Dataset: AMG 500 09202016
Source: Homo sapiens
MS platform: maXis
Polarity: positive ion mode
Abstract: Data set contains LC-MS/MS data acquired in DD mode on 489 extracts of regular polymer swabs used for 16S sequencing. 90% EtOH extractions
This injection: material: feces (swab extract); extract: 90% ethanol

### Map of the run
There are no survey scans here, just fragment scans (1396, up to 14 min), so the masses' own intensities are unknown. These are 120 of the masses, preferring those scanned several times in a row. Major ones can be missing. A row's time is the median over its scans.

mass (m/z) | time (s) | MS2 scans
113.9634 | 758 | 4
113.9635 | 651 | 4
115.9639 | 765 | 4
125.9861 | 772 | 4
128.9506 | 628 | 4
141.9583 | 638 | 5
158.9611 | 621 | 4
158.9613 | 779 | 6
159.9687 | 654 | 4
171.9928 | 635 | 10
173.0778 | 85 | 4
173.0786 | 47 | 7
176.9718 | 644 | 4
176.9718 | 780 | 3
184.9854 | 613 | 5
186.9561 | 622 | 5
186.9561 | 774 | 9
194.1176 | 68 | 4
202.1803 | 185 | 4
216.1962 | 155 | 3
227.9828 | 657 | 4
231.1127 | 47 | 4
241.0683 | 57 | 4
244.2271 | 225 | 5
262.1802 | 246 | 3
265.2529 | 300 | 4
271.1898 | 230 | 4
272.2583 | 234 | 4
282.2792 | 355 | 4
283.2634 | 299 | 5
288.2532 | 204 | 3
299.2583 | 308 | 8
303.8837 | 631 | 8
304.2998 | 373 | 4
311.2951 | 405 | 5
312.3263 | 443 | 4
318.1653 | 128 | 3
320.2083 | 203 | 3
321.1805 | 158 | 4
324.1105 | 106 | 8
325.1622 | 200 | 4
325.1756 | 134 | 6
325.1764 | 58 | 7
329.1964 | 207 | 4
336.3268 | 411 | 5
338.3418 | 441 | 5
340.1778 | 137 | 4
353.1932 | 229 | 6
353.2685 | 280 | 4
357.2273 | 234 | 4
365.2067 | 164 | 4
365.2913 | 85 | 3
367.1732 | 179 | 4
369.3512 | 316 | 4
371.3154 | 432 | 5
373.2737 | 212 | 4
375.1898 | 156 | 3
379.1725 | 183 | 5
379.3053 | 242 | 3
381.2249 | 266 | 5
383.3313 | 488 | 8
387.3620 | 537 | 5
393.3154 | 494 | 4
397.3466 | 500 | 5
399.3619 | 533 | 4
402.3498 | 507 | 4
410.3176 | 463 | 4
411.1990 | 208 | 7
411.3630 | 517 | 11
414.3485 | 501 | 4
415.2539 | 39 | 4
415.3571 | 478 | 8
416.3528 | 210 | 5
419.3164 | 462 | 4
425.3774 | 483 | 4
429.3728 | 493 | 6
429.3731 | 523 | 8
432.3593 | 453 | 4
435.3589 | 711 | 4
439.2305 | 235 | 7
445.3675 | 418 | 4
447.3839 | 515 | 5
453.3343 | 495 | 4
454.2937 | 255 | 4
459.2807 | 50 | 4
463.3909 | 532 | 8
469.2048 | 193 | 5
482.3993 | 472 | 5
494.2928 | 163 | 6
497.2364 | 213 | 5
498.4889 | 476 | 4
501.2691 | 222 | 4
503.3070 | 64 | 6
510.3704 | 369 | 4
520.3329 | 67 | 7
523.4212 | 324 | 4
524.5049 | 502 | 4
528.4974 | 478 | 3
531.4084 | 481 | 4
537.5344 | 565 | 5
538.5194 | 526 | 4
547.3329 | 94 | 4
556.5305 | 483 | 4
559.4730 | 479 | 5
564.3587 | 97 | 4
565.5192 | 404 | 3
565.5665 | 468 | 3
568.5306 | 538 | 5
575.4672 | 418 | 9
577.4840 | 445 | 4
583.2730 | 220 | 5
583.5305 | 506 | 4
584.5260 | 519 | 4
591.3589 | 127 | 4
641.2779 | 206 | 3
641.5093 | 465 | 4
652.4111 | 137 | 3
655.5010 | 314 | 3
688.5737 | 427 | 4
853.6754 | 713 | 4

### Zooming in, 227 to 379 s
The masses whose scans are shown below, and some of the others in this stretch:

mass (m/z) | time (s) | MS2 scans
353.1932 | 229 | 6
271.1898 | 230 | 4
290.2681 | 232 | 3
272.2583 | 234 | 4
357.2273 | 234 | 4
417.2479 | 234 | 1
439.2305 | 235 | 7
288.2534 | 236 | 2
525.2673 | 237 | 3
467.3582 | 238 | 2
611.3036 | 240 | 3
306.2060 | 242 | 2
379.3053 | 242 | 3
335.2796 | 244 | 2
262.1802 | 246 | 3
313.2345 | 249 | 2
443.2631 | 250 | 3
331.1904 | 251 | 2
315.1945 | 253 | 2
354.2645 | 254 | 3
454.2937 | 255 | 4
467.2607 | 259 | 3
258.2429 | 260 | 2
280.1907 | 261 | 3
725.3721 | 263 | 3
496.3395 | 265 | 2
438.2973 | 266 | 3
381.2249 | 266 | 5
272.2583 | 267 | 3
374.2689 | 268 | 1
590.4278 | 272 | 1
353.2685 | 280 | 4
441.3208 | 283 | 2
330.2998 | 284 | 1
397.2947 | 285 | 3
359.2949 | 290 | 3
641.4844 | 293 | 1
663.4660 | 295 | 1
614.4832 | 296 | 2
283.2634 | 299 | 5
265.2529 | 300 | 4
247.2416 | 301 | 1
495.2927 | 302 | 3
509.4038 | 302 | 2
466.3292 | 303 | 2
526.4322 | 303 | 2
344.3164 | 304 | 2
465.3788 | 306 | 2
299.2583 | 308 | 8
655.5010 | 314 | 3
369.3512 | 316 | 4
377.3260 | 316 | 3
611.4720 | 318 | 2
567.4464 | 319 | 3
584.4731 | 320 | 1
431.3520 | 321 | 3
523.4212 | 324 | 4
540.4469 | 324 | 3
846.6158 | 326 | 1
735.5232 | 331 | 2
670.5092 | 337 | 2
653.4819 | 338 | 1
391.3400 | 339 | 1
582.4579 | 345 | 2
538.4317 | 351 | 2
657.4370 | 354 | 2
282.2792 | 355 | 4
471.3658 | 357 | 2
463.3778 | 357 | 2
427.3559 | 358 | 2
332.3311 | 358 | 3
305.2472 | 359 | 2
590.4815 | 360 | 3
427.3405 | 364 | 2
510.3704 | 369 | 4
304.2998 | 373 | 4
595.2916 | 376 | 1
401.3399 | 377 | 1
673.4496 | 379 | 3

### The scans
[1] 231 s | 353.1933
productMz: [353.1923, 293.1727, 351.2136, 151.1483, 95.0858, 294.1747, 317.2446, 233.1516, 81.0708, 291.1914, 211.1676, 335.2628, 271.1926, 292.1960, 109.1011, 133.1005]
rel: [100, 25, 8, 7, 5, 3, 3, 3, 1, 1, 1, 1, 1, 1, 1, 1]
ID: Ion C17H30NaO6+, likely [M+Na]+ of C17H30O6; structure open. Estimated probability 0.99. Likely class: Carboxylic acids and derivatives.
Structure candidates for C17H30O6 [M+Na]+, most likely first:
  (3,7-diacetyloxy-2,8-dimethylnonan-5-yl) acetate, CC(=O)OC(CC(OC(C)=O)C(C)C)CC(OC(C)=O)C(C)C: 0.11
  2,2-bis(acetyloxymethyl)nonyl acetate, CCCCCCCC(COC(C)=O)(COC(C)=O)COC(C)=O: 0.11
  not listed: 0.78
Peak assignments:
  353.1923 precursor
  293.1727 C15H26NaO4+ loss of C2H4O2
  291.1914 C16H28NaO3+ loss of CH2O3
  233.1516 C13H22NaO2+
  151.1483 C11H19+
  95.0858 C7H11+
  81.0708 C6H9+

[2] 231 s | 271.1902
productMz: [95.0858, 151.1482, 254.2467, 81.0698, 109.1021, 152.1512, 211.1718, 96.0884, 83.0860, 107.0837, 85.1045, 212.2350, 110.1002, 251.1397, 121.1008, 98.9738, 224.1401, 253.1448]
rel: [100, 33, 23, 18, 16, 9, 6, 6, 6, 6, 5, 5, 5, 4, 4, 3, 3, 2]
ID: Ion C15H27O4+, likely [M+H]+ of C15H26O4; structure open. Estimated probability 0.92.
Peak assignments:
  151.1482 C11H19+
  109.1021 C8H13+
  95.0858 C7H11+
  83.0860 C6H11+
  81.0698 C6H9+

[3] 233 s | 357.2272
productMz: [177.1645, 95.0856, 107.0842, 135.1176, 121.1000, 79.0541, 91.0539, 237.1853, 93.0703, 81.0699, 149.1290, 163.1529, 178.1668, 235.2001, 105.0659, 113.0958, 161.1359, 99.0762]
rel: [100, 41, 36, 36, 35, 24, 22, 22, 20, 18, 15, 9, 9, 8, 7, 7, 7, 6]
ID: Ion C19H33O6+, likely [M+H]+ of C19H32O6; structure open. Estimated probability 0.93.
Peak assignments:
  237.1853 C15H25O2+
  177.1645 C13H21+
  135.1176 C10H15+
  121.1000 C9H13+
  113.0958 C7H13O+
  95.0856 C7H11+
  93.0703 C7H9+
  91.0539 C7H7+
  81.0699 C6H9+
  79.0541 C6H7+

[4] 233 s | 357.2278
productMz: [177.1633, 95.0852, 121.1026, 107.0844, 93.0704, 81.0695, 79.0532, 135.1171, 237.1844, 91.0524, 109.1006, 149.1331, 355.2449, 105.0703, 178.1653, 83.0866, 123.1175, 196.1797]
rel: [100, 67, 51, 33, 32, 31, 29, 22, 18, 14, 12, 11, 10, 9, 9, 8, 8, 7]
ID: Ion C19H33O6+, likely [M+H]+ of C19H32O6; structure open. Estimated probability 0.96.
Peak assignments:
  237.1844 C15H25O2+
  177.1633 C13H21+
  149.1331 C11H17+
  135.1171 C10H15+
  123.1175 C9H15+
  109.1006 C8H13+
  107.0844 C8H11+
  105.0703 C8H9+
  95.0852 C7H11+
  93.0704 C7H9+
  81.0695 C6H9+
  79.0532 C6H7+

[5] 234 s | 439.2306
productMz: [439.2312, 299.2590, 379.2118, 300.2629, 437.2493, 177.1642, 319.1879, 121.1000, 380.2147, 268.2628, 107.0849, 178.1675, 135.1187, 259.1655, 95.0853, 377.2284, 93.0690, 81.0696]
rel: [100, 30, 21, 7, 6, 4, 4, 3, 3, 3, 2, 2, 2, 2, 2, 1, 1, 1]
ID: Ion C21H36NaO8+, likely [M+Na]+ of C21H36O8; structure open. Estimated probability 0.99.
Peak assignments:
  439.2312 precursor
  379.2118 C21H31O6+
  377.2284 C20H34NaO5+ loss of CH2O3
  299.2590 C18H35O3+
  259.1655 C15H24NaO2+
  177.1642 C13H21+
  121.1000 C9H13+
  107.0849 C8H11+
  95.0853 C7H11+
  93.0690 C7H9+

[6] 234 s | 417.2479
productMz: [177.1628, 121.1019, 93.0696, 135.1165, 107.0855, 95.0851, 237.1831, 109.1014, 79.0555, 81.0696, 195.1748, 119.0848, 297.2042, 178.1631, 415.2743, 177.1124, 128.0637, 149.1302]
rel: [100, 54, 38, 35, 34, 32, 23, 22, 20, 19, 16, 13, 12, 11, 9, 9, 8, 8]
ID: Appears at about the same time as scan 5, and together they fit one molecule, C21H36O8, as [M+Na]+ there and [M+H]+ here. So this ion is probably C21H37O8+.
Peak assignments:
  297.2042 C17H29O4+
  237.1831 C15H25O2+
  195.1748 C13H23O+
  177.1628 C13H21+
  177.1124 C8H17O4+
  135.1165 C10H15+
  121.1019 C9H13+
  119.0848 C9H11+
  109.1014 C8H13+
  107.0855 C8H11+
  95.0851 C7H11+
  93.0696 C7H9+
  81.0696 C6H9+

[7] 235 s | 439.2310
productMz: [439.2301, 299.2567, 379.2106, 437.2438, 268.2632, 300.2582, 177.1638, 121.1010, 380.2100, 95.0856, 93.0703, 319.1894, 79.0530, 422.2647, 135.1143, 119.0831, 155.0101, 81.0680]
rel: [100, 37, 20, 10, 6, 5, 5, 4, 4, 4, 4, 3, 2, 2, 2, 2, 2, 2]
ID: Ion C21H36NaO8+, likely [M+Na]+ of C21H36O8; structure open. Estimated probability 0.97.
Peak assignments:
  439.2301 precursor
  299.2567 C18H35O3+
  177.1638 C13H21+
  121.1010 C9H13+
  95.0856 C7H11+
  93.0703 C7H9+

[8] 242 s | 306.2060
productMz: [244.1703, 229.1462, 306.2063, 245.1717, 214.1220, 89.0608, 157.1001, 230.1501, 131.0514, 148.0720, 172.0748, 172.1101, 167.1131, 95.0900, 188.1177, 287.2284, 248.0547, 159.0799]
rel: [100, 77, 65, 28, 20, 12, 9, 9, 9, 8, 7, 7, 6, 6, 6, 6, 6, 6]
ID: Ion C18H28NO3+, likely [M+H]+ of C18H27NO3; structure open. Estimated probability 0.90.
Structure candidates for C18H27NO3 [M+H]+, most likely first:
  Droxypropine, CCC(=O)C1(c2ccccc2)CCN(CCOCCO)CC1: 0.24
  not listed: 0.76
Peak assignments:
  306.2063 precursor
  244.1703 C16H22NO+ loss of C2H6O2
  229.1462 C15H19NO+•
  159.0799 C11H11O+
  157.1001 C12H13+

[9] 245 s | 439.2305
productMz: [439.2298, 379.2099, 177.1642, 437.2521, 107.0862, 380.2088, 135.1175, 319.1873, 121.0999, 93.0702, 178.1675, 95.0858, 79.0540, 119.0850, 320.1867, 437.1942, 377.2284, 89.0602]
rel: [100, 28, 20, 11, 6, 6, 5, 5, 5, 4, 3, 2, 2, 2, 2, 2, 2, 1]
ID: Ion C21H36NaO8+, likely [M+Na]+ of C21H36O8; structure open. Estimated probability 0.96.
Peak assignments:
  439.2298 precursor
  377.2284 C20H34NaO5+ loss of CH2O3
  319.1873 C17H28NaO4+
  177.1642 C13H21+
  135.1175 C10H15+
  119.0850 C9H11+
  107.0862 C8H11+
  95.0858 C7H11+
  93.0702 C7H9+
  89.0602 C4H9O2+
  79.0540 C6H7+

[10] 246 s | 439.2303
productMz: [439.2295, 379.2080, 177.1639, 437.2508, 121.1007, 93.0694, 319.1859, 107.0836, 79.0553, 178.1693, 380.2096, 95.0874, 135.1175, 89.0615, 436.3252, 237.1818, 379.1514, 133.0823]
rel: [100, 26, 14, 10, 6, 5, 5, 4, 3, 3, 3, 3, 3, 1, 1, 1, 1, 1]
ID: Ion C21H36NaO8+, likely [M+Na]+ of C21H36O8; structure open. Estimated probability 0.96.
Peak assignments:
  439.2295 precursor
  379.2080 C19H32NaO6+ loss of C2H4O2
  319.1859 C17H28NaO4+
  177.1639 C13H21+
  135.1175 C10H15+
  121.1007 C9H13+
  93.0694 C7H9+

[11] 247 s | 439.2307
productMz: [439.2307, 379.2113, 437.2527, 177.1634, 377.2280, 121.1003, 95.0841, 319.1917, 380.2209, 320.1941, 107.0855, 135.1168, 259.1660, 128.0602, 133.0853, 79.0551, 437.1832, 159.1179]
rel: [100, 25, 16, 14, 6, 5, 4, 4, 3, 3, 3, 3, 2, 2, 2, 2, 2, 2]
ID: Ion C21H36NaO8+, likely [M+Na]+ of C21H36O8; structure open. Estimated probability 0.95.
Peak assignments:
  439.2307 precursor
  380.2209 C21H32O6+•
  379.2113 C21H31O6+
  377.2280 C20H34NaO5+ loss of CH2O3
  319.1917 C19H27O4+
  259.1660 C15H24NaO2+
  177.1634 C13H21+
  135.1168 C10H15+
  133.0853 C6H13O3+
  121.1003 C9H13+
  107.0855 C8H11+
  79.0551 C6H7+

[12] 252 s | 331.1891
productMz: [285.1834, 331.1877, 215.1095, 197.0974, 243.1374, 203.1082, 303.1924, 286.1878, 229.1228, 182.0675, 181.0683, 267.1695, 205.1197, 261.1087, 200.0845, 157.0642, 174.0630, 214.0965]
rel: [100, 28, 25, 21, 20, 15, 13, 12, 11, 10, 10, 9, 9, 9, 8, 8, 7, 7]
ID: [M+H]+ of C20H26O4; a weak lead is Carnosol, CC(C)c1cc2c(c(O)c1O)C13CCCC(C)(C)C1CC2OC3=O or something close to it. This scan alone may not settle the call. Estimated probability 0.51.
Structure candidates for C20H26O4 [M+H]+, most likely first:
  Carnosol, CC(C)c1cc2c(c(O)c1O)C13CCCC(C)(C)C1CC2OC3=O: 0.31
  CC(C)c1cc(O)c2c(c1O)C1CC3C(C)(C)CCCC23C(=O)O1: 0.06
  not listed: 0.63
Peak assignments:
  331.1877 precursor
  285.1834 C19H25O2+ loss of CH2O2
  243.1374 C16H19O2+ loss of C4H8O2
  229.1228 C15H17O2+
  157.0642 C11H9O+

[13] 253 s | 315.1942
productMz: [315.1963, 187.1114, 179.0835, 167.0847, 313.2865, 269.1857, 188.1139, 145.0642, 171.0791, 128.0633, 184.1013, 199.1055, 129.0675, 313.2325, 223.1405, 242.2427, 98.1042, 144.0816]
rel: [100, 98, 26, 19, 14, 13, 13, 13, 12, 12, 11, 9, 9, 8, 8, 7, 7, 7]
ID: [M+H]+ of C20H26O3; a weak lead is CC(C)c1ccc2c(c1)C(=O)CC1C(C)(C(=O)O)CCCC21C or something close to it. Estimated probability 0.64.
Structure candidates for C20H26O3 [M+H]+, most likely first:
  CC(C)c1ccc2c(c1)C(=O)CC1C(C)(C(=O)O)CCCC21C: 0.43
  not listed: 0.57
Peak assignments:
  315.1963 precursor
  187.1114 C13H15O+
  171.0791 C12H11O+
  167.0847 C13H11+
  145.0642 C10H9O+

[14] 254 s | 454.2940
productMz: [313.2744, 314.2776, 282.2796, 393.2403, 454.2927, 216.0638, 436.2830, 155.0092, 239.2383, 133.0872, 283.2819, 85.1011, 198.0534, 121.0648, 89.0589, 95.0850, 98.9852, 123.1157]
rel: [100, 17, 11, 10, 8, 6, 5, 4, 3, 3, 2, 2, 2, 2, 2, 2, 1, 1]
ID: [M+H]+ of LPE 16:0, C21H44NO7P (rule-based lipid annotation).
Peak assignments:
  454.2927 precursor
  436.2830 C21H43NO6P+ loss of H2O
  393.2403 C19H38O6P+ loss of C2H7NO
  313.2744 C19H37O3+
  282.2796 C18H36NO+
  155.0092 C3H8O5P+

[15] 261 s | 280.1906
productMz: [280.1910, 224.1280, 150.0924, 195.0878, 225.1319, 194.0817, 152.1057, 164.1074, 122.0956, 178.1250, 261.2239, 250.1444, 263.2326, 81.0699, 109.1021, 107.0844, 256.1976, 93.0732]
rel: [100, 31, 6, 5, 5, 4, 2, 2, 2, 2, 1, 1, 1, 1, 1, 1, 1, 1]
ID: Ion C16H26NO3+, likely [M+H]+ of C16H25NO3; structure open. Estimated probability 0.92.
Peak assignments:
  280.1910 precursor
  250.1444 C14H20NO3+ loss of C2H6
  224.1280 C12H18NO3+ loss of C4H8
  195.0878 C10H13NO3+•
  194.0817 C10H12NO3+ loss of C6H14
  164.1074 C10H14NO+
  152.1057 C9H14NO+
  122.0956 C8H12N+

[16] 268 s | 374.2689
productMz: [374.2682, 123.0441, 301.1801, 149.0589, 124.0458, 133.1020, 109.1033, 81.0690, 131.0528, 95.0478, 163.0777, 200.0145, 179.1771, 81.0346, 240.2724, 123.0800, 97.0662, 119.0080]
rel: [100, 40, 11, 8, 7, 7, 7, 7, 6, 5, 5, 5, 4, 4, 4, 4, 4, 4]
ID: Ion formula C23H36NO3+; adduct and structure open. Estimated probability 0.90.
Peak assignments:
  374.2682 precursor
  301.1801 C19H25O3+ loss of C4H11N
  149.0589 C9H9O2+
  133.1020 C10H13+
  123.0800 C8H11O+
  123.0441 C7H7O2+
  81.0690 C6H9+

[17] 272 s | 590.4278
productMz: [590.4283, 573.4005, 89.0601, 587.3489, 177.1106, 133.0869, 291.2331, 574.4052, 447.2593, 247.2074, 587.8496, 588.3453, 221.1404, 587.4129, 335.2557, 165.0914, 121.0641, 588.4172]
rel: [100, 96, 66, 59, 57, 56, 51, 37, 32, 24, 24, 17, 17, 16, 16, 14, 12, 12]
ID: Mass differences fit NH3 to 573.4005. Fragments with one fitting formula: 89.0601 C4H9O2+.

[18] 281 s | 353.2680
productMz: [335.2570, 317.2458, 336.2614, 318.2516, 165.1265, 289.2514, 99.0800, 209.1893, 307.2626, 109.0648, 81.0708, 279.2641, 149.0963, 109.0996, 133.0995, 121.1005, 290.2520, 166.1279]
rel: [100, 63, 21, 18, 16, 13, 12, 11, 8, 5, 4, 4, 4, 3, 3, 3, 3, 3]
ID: Ion C21H37O4+, likely [M+H]+ of C21H36O4; structure open. Estimated probability 0.82.
Peak assignments:
  335.2570 C21H35O3+ loss of H2O
  317.2458 C21H33O2+ loss of 2 H2O
  307.2626 C20H35O2+ loss of CH2O2
  289.2514 C20H33O+ loss of CH2O2 + H2O
  209.1893 C14H25O+
  165.1265 C11H17O+
  109.0648 C7H9O+
  99.0800 C6H11O+
  81.0708 C6H9+

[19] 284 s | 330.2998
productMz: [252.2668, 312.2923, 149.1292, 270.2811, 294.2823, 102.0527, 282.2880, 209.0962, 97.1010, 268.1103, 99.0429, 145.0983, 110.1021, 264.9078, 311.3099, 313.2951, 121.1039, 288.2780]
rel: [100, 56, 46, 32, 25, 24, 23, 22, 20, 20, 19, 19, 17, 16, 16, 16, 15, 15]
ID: Ion formula C19H40NO3+; adduct and structure open. Much of the strong signal is not assigned to this ion.

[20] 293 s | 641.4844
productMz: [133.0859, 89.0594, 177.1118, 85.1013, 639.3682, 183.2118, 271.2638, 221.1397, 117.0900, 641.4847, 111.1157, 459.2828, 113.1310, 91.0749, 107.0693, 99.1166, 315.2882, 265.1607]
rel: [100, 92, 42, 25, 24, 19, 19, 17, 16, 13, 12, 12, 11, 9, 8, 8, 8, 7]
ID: [M+H]+ of C33H68O11; a weak lead is C13-Alcohol-10-ethoxylate, CCCCCCCCCCCCCOCCOCCOCCOCCOCCOCCOCCOCCOCCOCCO or something close to it. Estimated probability 0.51.
Structure candidates for C33H68O11 [M+H]+, most likely first:
  C13-Alcohol-10-ethoxylate, CCCCCCCCCCCCCOCCOCCOCCOCCOCCOCCOCCOCCOCCOCCO: 0.34
  CC(C)CCCCCCCCCCOCCOCCOCCOCCOCCOCCOCCOCCOCCOCCO: 0.03
  not listed: 0.63
Peak assignments:
  641.4847 precursor
  315.2882 C19H39O3+
  271.2638 C17H35O2+
  177.1118 C8H17O4+
  133.0859 C6H13O3+
  117.0900 C6H13O2+
  111.1157 C8H15+
  107.0693 C4H11O3+
  99.1166 C7H15+
  91.0749 C4H11O2+
  89.0594 C4H9O2+
  85.1013 C6H13+

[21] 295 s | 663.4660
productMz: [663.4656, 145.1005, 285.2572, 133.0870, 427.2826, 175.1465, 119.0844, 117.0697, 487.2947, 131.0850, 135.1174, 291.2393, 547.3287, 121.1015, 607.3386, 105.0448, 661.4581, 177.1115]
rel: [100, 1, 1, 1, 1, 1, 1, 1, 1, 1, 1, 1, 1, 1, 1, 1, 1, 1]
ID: Elutes with scan 20, and the two masses fit one molecule, C33H68O11, as [M+H]+ there and [M+Na]+ here. So this ion is probably C33H68NaO11+.
Peak assignments:
  663.4656 precursor
  285.2572 C21H33+
  177.1115 C8H17O4+
  145.1005 C11H13+
  135.1174 C10H15+
  131.0850 C10H11+
  121.1015 C9H13+
  119.0844 C9H11+
  117.0697 C9H9+

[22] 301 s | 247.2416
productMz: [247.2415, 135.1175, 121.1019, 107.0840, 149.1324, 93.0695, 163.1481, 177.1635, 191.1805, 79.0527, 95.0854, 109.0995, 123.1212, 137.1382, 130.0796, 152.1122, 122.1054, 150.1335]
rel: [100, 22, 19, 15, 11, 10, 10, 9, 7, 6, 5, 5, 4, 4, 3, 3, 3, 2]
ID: Ion formula C18H31+; adduct and structure open. Estimated probability 1.00.
Peak assignments:
  247.2415 precursor
  177.1635 C13H21+ loss of C5H10
  163.1481 C12H19+ loss of C6H12
  149.1324 C11H17+ loss of C7H14
  135.1175 C10H15+
  121.1019 C9H13+
  95.0854 C7H11+
  93.0695 C7H9+

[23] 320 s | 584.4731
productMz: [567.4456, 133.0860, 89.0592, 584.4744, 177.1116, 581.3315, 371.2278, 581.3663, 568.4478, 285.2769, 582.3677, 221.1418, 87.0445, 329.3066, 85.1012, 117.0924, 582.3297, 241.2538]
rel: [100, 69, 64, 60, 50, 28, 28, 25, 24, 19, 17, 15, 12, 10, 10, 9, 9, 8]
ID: Ion C30H66NO9+, likely [M+NH4]+ of C30H62O9; structure open. Estimated probability 0.91.
Structure candidates for C30H62O9 [M+NH4]+, most likely first:
  CCCCCCCCCCCCCCOCCOCCOCCOCCOCCOCCOCCOCCO: 0.51
  not listed: 0.49
Peak assignments:
  584.4744 precursor
  567.4456 C30H63O9+ loss of NH3
  371.2278 C16H35O9+
  285.2769 C18H37O2+
  241.2538 C16H33O+
  221.1418 C13H19NO2+•
  177.1116 C8H17O4+
  133.0860 C6H13O3+
  89.0592 C4H9O2+
  87.0445 C4H7O2+
  85.1012 C6H13+

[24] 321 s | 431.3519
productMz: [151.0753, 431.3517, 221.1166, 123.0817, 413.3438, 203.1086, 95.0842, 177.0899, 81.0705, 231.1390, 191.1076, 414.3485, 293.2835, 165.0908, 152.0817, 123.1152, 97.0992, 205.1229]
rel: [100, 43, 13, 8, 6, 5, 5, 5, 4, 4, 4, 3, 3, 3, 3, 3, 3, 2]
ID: Ion formula C28H47O3+; adduct and structure open. Estimated probability 1.00.
Peak assignments:
  431.3517 precursor
  231.1390 C15H19O2+
  221.1166 C13H17O3+
  177.0899 C11H13O2+
  151.0753 C9H11O2+
  81.0705 C6H9+

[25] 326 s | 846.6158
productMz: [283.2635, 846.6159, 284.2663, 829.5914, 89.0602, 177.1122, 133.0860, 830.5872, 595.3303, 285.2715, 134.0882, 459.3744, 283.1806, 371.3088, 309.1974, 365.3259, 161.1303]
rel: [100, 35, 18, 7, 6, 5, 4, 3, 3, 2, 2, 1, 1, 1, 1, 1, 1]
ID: [M+NH4]+ of C42H84O15; probably CCCCCCCCCCCCCCCC(=O)OCCOCCOCCOCCOCCOCCOCCOCCOCCOCCOCCOCCOCCO or a near isomer. Estimated probability 0.72.
Peak assignments:
  846.6159 precursor
  829.5914 C42H85O15+ loss of NH3
  283.2635 C18H35O2+
  177.1122 C8H17O4+
  133.0860 C6H13O3+
  89.0602 C4H9O2+

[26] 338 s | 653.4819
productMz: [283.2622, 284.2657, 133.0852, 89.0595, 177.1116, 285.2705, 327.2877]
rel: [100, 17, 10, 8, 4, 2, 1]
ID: [M+H]+ of C34H68O11; a weak lead is CCCCCCCCCCCCCCCC(=O)OCCOCCOCCOCCOCCOCCOCCOCCOCCO or something close to it. Estimated probability 0.64.
Peak assignments:
  283.2622 C18H35O2+
  177.1116 C8H17O4+
  133.0852 C6H13O3+
  89.0595 C4H9O2+

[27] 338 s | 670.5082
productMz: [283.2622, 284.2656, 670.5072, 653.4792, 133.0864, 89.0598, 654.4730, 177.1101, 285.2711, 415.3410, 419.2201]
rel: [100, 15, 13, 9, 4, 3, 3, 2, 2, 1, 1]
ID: Elutes with scan 26, and together they fit one molecule, C34H68O11, as [M+H]+ there and [M+NH4]+ here. So this ion is probably C34H72NO11+.
Structure candidates for C34H68O11 [M+NH4]+, most likely first:
  CCCCCCCCCCCCCCCC(=O)OCCOCCOCCOCCOCCOCCOCCOCCOCCO: 0.62
  not listed: 0.38
Peak assignments:
  670.5072 precursor
  653.4792 C34H69O11+ loss of NH3
  283.2622 C18H35O2+
  133.0864 C6H13O3+

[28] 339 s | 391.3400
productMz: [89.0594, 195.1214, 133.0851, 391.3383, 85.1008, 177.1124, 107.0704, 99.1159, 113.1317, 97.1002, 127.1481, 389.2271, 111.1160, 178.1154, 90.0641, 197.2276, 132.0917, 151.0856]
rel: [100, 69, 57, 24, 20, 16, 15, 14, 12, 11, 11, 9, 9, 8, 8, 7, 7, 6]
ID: Ion C22H47O5+, likely [M+H]+ of C22H46O5; structure open. Estimated probability 0.95. Likely class: Organooxygen compounds.
Structure candidates for C22H46O5 [M+H]+, most likely first:
  2-[2-[2-(2-tetradecoxyethoxy)ethoxy]ethoxy]ethanol, CCCCCCCCCCCCCCOCCOCCOCCOCCO: 0.48
  not listed: 0.52
Peak assignments:
  391.3383 precursor
  195.1214 C8H19O5+
  127.1481 C9H19+
  113.1317 C8H17+
  111.1160 C8H15+
  107.0704 C4H11O3+
  99.1159 C7H15+
  97.1002 C7H13+
  85.1008 C6H13+

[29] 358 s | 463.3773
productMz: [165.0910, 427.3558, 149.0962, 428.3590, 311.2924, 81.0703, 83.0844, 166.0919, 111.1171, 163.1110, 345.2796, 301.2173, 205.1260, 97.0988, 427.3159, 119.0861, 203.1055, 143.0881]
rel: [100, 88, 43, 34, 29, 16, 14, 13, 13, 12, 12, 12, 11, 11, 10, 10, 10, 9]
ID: Ion C29H51O4+, likely [M+H]+ of C29H50O4; structure open. Estimated probability 0.93.
Structure candidates for C29H50O4 [M+H]+, most likely first:
  Cc1c(C)c2c(c(C)c1O)CCC(C)(CCCC(C)CCCC(C)(O)CCCC(C)(C)O)O2: 0.11
  Cc1c(C)c2c(c(C)c1O)CC(OO)C(C)(CCCC(C)CCCC(C)CCCC(C)C)O2: 0.03
  not listed: 0.86
Peak assignments:
  427.3558 C29H47O2+ loss of 2 H2O
  345.2796 C23H37O2+
  311.2924 C20H39O2+
  203.1055 C13H15O2+
  165.0910 C10H13O2+
  163.1110 C11H15O+
  149.0962 C10H13O+
  119.0861 C9H11+
  111.1171 C8H15+
  83.0844 C6H11+
  81.0703 C6H9+

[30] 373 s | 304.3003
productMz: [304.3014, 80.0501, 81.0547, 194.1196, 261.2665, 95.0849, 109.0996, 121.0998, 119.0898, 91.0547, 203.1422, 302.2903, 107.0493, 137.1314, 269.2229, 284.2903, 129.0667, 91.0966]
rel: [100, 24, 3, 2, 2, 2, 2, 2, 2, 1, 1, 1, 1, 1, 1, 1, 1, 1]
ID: Ion formula C21H38N+; adduct and structure open. Estimated probability 0.96.
Peak assignments:
  304.3014 precursor
  137.1314 C10H17+
  95.0849 C7H11+
  91.0547 C7H7+
  80.0501 C5H6N+

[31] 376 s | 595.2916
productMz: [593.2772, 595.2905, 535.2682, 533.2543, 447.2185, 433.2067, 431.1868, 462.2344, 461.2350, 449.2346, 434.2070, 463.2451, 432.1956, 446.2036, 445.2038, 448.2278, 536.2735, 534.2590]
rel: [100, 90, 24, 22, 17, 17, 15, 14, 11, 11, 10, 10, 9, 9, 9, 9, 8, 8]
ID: Tentative composition C35H39N4O5+.

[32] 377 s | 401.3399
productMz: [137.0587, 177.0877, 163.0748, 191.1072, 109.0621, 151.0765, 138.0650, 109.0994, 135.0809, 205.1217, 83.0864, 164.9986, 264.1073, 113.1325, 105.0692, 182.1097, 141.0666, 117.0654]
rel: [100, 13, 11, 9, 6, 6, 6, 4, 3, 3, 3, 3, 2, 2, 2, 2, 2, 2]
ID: Ion formula C27H45O2+; adduct and structure open. Estimated probability 0.99.
Peak assignments:
  191.1072 C12H15O2+
  163.0748 C10H11O2+
  137.0587 C8H9O2+

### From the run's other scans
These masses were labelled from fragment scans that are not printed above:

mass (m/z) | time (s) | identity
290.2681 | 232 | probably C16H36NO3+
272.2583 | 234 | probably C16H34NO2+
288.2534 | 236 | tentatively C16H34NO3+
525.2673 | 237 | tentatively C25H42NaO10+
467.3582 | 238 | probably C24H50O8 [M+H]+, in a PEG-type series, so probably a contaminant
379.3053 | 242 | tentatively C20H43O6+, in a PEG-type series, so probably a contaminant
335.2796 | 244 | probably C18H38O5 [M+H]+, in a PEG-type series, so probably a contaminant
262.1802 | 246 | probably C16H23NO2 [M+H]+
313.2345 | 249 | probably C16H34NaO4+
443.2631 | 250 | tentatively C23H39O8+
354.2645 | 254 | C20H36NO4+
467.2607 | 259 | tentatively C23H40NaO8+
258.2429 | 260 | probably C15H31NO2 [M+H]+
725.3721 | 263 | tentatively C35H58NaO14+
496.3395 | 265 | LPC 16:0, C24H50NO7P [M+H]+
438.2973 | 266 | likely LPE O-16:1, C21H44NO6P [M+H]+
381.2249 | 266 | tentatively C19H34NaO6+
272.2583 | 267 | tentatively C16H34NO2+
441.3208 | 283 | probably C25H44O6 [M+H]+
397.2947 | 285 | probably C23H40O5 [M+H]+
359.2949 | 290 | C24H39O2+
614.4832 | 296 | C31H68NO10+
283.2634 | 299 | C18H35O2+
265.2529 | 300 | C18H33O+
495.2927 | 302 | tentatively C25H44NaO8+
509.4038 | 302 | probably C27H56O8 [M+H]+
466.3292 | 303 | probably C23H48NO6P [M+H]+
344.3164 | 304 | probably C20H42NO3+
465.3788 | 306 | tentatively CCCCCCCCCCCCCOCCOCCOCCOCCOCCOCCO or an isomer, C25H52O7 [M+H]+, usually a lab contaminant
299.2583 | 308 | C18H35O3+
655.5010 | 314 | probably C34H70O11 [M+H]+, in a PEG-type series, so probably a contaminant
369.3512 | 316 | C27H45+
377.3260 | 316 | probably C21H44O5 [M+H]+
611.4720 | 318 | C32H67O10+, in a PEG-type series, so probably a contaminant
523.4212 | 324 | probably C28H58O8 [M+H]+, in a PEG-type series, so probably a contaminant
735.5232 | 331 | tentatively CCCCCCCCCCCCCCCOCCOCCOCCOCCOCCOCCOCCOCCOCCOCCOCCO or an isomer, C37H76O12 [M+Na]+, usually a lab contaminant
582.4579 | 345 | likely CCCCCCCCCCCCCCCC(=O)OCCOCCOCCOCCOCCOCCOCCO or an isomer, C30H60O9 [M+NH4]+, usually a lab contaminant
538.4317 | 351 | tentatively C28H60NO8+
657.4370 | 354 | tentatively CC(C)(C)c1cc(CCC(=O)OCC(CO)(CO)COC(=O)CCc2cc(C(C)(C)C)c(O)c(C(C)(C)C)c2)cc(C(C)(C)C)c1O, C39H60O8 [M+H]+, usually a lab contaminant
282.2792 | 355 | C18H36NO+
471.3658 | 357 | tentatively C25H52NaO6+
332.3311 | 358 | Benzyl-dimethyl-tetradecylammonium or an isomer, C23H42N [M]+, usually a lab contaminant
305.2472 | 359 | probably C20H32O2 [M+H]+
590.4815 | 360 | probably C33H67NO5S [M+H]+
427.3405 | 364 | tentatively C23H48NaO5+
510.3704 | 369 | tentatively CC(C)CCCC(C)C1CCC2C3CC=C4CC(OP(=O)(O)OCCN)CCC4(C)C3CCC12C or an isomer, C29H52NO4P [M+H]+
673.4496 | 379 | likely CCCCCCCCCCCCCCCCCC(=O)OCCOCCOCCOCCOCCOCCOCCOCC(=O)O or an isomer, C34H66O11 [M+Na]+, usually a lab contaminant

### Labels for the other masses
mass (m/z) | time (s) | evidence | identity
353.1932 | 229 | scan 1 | probably C17H30O6 [M+Na]+
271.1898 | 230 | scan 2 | probably C15H26O4 [M+H]+
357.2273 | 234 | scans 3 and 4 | probably C19H32O6 [M+H]+
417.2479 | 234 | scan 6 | probably C21H36O8 [M+H]+
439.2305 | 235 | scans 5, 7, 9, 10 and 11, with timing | probably [M+Na]+ of the molecule that gives 417.2479 (C21H36O8)
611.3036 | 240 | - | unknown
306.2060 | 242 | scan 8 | probably C18H27NO3 [M+H]+
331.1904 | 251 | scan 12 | tentatively Carnosol or an isomer, C20H26O4 [M+H]+
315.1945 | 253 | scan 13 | tentatively CC(C)c1ccc2c(c1)C(=O)CC1C(C)(C(=O)O)CCCC21C or an isomer, C20H26O3 [M+H]+
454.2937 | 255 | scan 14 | LPE 16:0, C21H44NO7P [M+H]+
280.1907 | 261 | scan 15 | probably C16H25NO3 [M+H]+
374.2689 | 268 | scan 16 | C23H36NO3+
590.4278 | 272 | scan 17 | unknown
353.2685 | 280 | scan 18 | probably C21H36O4 [M+H]+
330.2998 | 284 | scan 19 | probably C19H40NO3+ (the spectrum may be mixed)
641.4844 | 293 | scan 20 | tentatively C13-Alcohol-10-ethoxylate or an isomer, C33H68O11 [M+H]+, usually a lab contaminant
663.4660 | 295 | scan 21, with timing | probably [M+Na]+ of the molecule that gives 641.4844 (tentatively C13-Alcohol-10-ethoxylate or an isomer), usually a lab contaminant
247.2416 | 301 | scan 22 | C18H31+
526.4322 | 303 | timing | probably [M+NH4]+ of the molecule that gives 509.4038 (C27H56O8)
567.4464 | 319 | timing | probably [M+H]+ of the molecule that gives 584.4731 (C30H62O9)
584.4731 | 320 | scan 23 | probably C30H62O9 [M+NH4]+
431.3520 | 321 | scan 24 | C28H47O3+
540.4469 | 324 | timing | probably [M+NH4]+ of the molecule that gives 523.4212 (C28H58O8), in a PEG-type series, so probably a contaminant
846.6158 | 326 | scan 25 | likely CCCCCCCCCCCCCCCC(=O)OCCOCCOCCOCCOCCOCCOCCOCCOCCOCCOCCOCCOCCO or an isomer, C42H84O15 [M+NH4]+, usually a lab contaminant
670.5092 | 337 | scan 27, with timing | probably [M+NH4]+ of the molecule that gives 653.4819 (C34H68O11), usually a lab contaminant
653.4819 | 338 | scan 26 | tentatively CCCCCCCCCCCCCCCC(=O)OCCOCCOCCOCCOCCOCCOCCOCCOCCO or an isomer, C34H68O11 [M+H]+, usually a lab contaminant
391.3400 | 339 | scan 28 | probably C22H46O5 [M+H]+
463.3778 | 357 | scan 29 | probably C29H50O4 [M+H]+
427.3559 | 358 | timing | probably [M+H-2H2O]+ of the molecule that gives 463.3778 (C29H50O4)
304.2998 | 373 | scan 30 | C21H38N+
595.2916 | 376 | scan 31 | tentatively C35H39N4O5+
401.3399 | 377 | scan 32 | C27H45O2+

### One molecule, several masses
- At 234 s, 2 masses probably come from one molecule, C21H36O8: 417.2479 [M+H]+ and 439.2305 [M+Na]+.
- At 293 s, 2 masses probably come from one molecule, tentatively C13-Alcohol-10-ethoxylate or an isomer (C33H68O11), usually a lab contaminant: 641.4844 [M+H]+ and 663.4660 [M+Na]+.
- At 302 s, 2 masses probably come from one molecule, C27H56O8: 509.4038 [M+H]+ and 526.4322 [M+NH4]+.
- At 320 s, 2 masses probably come from one molecule, C30H62O9: 584.4731 [M+NH4]+ and 567.4464 [M+H]+.
- At 324 s, 2 masses probably come from one molecule, C28H58O8, in a PEG-type series, so probably a contaminant: 523.4212 [M+H]+ and 540.4469 [M+NH4]+.
- At 338 s, 2 masses probably come from one molecule, tentatively CCCCCCCCCCCCCCCC(=O)OCCOCCOCCOCCOCCOCCOCCOCCOCCO or an isomer (C34H68O11), usually a lab contaminant: 653.4819 [M+H]+ and 670.5092 [M+NH4]+.
- At 357 s, 2 masses probably come from one molecule, C29H50O4: 463.3778 [M+H]+ and 427.3559 [M+H-2H2O]+.